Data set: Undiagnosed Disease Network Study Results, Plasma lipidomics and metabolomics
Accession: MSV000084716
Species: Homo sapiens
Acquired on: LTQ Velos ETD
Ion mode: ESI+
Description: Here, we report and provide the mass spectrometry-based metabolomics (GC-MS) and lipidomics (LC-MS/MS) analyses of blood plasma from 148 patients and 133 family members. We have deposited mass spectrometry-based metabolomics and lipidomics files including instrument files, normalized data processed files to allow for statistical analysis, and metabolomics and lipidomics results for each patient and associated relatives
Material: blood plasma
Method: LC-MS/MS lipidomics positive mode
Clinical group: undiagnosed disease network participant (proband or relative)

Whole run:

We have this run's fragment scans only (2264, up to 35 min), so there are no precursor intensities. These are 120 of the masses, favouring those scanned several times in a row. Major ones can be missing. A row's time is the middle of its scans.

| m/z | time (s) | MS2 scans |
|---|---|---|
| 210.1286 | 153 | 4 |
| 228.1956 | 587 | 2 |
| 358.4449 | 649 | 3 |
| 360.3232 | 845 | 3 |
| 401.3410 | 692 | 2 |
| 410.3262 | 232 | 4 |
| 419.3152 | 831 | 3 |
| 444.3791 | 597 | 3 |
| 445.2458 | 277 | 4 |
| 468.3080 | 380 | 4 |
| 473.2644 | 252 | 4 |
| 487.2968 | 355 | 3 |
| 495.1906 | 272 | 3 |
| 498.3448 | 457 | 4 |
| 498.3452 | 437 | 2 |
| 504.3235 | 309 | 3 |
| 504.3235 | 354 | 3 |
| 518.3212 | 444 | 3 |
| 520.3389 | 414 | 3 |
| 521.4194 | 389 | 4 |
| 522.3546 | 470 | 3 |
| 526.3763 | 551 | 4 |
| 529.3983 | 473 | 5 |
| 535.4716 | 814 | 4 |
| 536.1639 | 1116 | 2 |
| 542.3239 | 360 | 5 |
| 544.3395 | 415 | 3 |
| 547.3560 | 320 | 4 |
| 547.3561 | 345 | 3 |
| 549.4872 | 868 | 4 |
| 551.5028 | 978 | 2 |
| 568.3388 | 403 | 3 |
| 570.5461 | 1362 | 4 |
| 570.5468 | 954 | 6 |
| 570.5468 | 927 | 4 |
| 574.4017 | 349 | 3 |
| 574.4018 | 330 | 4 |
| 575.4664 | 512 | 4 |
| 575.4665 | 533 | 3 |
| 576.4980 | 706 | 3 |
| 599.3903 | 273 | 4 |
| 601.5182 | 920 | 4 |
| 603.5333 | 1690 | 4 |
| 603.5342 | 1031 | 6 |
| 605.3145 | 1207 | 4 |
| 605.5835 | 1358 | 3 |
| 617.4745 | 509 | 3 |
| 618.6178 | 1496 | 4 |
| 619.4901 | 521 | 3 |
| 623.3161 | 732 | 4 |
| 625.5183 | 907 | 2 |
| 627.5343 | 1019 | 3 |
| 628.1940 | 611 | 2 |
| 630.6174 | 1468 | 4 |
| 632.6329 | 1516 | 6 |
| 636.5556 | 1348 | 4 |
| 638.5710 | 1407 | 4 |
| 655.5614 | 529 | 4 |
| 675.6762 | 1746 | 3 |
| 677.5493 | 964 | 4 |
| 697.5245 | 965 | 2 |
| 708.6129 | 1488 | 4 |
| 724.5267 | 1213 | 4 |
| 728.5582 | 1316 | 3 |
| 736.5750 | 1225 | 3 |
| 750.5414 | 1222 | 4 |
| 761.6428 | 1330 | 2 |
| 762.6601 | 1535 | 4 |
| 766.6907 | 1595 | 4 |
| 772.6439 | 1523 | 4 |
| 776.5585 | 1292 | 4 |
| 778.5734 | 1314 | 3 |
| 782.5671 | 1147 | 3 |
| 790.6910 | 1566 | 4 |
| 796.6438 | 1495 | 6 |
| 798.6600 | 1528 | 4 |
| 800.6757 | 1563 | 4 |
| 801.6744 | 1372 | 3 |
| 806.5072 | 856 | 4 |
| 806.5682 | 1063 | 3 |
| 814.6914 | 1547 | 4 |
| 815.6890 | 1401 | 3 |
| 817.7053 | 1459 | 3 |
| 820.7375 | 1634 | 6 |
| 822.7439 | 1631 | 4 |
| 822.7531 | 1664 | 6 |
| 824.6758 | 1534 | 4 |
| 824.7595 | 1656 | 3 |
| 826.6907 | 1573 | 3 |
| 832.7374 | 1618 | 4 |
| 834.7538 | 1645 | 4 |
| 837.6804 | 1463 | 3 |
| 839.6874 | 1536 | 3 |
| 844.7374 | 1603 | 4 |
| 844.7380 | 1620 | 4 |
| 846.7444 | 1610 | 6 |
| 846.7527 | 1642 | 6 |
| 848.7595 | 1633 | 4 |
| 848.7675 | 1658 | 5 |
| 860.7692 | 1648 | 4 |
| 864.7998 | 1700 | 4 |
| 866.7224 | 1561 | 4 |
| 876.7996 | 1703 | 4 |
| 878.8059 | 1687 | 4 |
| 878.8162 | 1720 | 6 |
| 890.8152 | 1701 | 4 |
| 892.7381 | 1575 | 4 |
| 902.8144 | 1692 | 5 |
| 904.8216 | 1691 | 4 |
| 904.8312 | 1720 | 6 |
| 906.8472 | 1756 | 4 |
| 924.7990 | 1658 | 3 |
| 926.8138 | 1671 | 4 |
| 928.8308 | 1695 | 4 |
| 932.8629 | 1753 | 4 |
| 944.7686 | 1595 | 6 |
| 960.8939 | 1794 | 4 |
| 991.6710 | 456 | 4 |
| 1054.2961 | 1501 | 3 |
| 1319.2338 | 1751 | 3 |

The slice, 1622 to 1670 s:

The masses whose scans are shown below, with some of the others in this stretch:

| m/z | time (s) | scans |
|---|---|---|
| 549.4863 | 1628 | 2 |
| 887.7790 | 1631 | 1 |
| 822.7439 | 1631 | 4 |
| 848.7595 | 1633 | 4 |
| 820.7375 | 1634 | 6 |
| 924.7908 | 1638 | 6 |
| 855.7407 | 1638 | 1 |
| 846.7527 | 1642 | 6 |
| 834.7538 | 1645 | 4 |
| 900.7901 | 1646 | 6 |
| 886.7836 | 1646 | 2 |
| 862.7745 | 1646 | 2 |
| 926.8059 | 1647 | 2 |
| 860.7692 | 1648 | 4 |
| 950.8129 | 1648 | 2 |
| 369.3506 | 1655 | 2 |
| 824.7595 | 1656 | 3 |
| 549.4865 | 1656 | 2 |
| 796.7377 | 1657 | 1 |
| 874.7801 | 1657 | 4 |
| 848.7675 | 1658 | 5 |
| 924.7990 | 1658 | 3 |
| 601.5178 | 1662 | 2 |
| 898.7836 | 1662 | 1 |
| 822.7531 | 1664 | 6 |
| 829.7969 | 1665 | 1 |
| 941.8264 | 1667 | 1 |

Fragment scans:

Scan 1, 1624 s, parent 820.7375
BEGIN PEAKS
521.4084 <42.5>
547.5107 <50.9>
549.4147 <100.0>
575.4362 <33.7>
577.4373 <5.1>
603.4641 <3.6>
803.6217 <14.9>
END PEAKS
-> Ion formula probably C51H98NO6+. A better scan would help confirm this. Much of the strong signal is not assigned to this ion.

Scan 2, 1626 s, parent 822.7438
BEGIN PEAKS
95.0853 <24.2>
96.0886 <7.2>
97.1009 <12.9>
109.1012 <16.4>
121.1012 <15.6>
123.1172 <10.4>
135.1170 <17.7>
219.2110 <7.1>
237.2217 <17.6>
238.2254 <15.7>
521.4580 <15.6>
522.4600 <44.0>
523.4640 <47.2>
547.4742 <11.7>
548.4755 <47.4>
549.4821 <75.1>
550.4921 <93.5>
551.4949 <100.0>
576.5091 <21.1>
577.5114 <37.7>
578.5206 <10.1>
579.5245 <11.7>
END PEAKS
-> Composition C51H98NO6+; not identified further. What was isolated is the M+2 isotope of that ion.

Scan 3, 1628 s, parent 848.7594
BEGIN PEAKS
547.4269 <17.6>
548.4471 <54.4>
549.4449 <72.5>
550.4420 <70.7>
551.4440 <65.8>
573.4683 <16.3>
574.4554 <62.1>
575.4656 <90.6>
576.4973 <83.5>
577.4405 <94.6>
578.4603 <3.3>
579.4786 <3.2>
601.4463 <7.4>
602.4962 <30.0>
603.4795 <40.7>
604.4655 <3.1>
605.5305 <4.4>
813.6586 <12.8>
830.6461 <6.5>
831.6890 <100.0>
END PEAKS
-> Ion formula probably C53H100NO6+. What was isolated is the M+2 isotope of that ion.

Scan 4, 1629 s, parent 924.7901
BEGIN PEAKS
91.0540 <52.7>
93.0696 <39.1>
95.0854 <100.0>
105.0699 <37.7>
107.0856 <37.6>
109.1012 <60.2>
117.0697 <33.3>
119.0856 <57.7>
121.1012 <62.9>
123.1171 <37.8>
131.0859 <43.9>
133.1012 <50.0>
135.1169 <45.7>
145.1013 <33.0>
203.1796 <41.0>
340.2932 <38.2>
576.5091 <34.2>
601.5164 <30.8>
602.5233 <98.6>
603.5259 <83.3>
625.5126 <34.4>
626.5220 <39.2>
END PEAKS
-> Ion formula probably C59H104NO6+.

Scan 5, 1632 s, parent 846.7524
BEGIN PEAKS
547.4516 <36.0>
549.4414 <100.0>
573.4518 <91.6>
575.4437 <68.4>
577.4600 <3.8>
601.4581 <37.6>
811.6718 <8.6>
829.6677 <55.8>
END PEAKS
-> Ion formula probably C53H100NO6+. A better scan would help confirm this. Much of the strong signal is not assigned to this ion.

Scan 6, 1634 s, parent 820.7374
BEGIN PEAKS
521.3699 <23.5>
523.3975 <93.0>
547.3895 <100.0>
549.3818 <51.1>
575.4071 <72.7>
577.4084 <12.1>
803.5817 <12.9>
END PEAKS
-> Ion formula probably C51H98NO6+. A better scan would help confirm this. Much of the strong signal is not assigned to this ion.

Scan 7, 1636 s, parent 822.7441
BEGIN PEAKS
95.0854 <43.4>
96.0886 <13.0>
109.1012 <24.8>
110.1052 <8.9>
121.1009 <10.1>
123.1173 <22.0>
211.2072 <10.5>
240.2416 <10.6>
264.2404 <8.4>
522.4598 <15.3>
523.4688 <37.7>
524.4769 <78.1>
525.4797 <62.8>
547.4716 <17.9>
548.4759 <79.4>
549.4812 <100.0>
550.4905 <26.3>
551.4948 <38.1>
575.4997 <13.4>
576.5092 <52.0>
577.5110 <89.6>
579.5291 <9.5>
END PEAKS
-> Composition C51H98NO6+; not identified further. What was isolated is the M+2 isotope of that ion.

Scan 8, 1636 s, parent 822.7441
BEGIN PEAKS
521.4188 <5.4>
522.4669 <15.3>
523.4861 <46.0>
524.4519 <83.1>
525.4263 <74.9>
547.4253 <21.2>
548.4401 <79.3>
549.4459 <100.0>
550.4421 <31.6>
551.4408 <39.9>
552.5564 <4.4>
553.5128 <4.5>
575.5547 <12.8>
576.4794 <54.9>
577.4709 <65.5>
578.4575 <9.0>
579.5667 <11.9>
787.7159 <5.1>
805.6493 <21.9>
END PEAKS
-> Ion formula probably C51H98NO6+. What was isolated is the M+2 isotope of that ion.

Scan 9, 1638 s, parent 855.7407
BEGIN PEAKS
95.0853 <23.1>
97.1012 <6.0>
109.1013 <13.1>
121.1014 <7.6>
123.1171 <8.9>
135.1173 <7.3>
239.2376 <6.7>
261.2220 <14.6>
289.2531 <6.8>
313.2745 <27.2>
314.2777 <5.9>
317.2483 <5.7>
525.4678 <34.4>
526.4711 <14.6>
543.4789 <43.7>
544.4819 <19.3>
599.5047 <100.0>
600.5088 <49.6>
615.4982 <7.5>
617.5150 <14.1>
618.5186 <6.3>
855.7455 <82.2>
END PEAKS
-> Likely formula C55H98O6 ([M+H]+, ion C55H99O6+). (p = 0.91).
Peak formulas, by exact mass:
- 855.7455: C55H99O6+ precursor
- 617.5150: C39H69O5+
- 615.4982: C39H67O5+
- 599.5047: C39H67O4+
- 543.4789: C36H63O3+
- 525.4678: C36H61O2+
- 317.2483: C21H33O2+
- 313.2745: C19H37O3+
- 289.2531: C20H33O+
- 261.2220: C18H29O+
- 239.2376: C16H31O+
- 135.1173: C10H15+
- 123.1171: C9H15+
- 121.1014: C9H13+
- 109.1013: C8H13+
- 97.1012: C7H13+
- 95.0853: C7H11+

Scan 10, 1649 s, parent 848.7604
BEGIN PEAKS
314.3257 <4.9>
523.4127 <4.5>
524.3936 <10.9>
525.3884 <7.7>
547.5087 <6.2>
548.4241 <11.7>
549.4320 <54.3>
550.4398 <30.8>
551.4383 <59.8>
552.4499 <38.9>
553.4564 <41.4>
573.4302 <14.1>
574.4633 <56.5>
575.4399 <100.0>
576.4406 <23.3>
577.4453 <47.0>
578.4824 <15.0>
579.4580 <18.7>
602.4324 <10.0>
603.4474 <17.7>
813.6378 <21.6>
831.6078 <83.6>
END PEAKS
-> Ion formula probably C53H100NO6+. What was isolated is the M+2 isotope of that ion.

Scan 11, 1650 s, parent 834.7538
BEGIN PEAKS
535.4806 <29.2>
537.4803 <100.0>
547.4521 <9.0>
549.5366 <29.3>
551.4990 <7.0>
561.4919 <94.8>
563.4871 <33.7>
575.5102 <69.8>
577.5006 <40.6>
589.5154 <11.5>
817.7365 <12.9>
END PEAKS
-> Composition C52H100NO6+; not identified further. A better scan would help confirm this.

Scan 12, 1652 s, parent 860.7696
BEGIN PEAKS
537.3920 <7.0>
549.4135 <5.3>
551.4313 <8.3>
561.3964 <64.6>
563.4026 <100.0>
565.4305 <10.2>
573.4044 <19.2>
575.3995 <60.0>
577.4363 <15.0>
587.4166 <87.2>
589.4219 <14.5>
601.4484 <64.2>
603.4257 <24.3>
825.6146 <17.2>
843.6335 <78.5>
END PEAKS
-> Ion formula probably C54H102NO6+. Much of the strong signal is not assigned to this ion.

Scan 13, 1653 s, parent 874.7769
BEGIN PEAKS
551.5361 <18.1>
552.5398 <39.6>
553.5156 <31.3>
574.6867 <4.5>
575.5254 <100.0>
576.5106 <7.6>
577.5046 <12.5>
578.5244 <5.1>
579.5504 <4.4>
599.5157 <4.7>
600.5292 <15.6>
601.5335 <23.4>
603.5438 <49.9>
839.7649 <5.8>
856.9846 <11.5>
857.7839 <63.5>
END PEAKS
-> Ion formula probably C55H102NO6+. What was isolated is the M+2 isotope of that ion.

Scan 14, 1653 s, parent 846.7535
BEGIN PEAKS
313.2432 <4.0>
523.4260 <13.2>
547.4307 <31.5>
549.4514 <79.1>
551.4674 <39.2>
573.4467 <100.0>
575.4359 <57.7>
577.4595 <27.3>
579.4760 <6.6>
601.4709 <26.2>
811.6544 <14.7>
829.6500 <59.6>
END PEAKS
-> Ion formula probably C53H100NO6+. Much of the strong signal is not assigned to this ion.

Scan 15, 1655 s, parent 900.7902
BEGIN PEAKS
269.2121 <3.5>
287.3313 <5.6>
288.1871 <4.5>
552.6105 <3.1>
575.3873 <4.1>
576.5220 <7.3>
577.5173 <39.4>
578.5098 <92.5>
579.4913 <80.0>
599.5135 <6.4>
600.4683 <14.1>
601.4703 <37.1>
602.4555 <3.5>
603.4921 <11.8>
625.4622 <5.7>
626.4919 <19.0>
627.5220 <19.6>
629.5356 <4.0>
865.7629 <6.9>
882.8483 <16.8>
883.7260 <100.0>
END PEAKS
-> Composition C57H104NO6+; not identified further. What was isolated is the M+2 isotope of that ion.

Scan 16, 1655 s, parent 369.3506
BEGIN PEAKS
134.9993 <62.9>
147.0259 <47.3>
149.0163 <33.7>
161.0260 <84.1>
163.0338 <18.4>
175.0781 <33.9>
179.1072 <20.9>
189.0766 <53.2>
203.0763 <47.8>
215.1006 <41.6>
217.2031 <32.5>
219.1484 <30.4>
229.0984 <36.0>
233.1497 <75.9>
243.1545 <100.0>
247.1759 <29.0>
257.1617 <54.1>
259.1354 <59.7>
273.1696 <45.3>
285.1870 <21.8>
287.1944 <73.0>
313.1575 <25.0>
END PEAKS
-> Composition C27H45+; not identified further. A better scan would help confirm this. Much of the strong signal is not assigned to this ion.

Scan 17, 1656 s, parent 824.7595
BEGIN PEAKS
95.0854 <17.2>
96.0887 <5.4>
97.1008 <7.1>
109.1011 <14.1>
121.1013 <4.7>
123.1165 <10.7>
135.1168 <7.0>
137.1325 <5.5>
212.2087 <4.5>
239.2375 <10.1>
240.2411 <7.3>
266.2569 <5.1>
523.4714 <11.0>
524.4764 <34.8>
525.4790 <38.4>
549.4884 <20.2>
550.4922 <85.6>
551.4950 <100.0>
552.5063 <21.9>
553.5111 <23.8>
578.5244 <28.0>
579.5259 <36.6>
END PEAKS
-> Composition C51H100NO6+; not identified further. What was isolated is the M+2 isotope of that ion.

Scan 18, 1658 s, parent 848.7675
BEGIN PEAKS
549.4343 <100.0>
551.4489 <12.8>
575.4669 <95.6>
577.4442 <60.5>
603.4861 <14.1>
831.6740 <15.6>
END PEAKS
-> Ion formula probably C53H102NO6+. A better scan would help confirm this. Much of the strong signal is not assigned to this ion.

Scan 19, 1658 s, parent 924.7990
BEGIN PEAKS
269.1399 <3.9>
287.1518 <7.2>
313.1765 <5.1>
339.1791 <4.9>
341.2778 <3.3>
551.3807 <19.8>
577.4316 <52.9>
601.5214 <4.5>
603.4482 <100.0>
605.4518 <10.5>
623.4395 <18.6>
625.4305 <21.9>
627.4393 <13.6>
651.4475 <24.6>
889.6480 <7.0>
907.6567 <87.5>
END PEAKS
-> Composition C59H106NO6+; not identified further. A better scan would help confirm this. Much of the strong signal is not assigned to this ion.

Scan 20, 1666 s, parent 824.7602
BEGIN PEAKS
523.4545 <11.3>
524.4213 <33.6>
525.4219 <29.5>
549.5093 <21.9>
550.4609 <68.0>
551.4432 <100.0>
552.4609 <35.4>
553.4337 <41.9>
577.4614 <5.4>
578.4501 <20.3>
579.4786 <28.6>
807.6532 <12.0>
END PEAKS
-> Ion formula probably C51H100NO6+. What was isolated is the M+2 isotope of that ion.

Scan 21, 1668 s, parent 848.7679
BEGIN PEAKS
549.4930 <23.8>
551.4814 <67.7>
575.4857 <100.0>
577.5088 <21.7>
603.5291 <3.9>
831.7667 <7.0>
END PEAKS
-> Composition C53H102NO6+; not identified further. A better scan would help confirm this.

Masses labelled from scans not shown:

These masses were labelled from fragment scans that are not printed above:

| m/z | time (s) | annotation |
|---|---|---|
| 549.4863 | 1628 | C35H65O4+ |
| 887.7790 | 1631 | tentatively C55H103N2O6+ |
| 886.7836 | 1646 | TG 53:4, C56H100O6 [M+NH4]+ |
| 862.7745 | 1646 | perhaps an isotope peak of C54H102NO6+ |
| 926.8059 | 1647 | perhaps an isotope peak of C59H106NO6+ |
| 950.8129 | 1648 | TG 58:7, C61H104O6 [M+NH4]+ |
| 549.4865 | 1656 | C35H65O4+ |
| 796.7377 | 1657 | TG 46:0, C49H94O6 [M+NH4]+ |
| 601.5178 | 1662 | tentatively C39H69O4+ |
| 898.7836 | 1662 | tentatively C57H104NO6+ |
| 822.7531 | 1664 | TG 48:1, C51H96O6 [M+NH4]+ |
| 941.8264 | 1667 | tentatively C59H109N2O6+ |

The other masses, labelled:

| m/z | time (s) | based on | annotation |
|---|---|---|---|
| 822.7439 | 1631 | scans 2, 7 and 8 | perhaps an isotope peak of C51H98NO6+ |
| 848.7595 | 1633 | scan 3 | perhaps an isotope peak of C53H100NO6+ |
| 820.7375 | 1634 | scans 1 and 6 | tentatively C51H98NO6+ (the spectrum may be mixed) |
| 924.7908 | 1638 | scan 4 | perhaps an isotope peak of C59H104NO6+ |
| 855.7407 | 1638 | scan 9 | probably C55H98O6 [M+H]+ |
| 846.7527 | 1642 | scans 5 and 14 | tentatively C53H100NO6+ (the spectrum may be mixed) |
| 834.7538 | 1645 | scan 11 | probably C52H100NO6+ |
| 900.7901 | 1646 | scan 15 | perhaps an isotope peak of C57H104NO6+ |
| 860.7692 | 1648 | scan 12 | tentatively C54H102NO6+ (the spectrum may be mixed) |
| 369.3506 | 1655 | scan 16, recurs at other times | probably C27H45+ (the spectrum may be mixed) (perhaps background, or a peak's tail) |
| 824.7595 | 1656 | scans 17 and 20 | perhaps an isotope peak of C51H100NO6+ |
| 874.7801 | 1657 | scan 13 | perhaps an isotope peak of C55H102NO6+ |
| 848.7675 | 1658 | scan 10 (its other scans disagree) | perhaps an isotope peak of C53H100NO6+ |
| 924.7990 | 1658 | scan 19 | probably C59H106NO6+ (the spectrum may be mixed) |
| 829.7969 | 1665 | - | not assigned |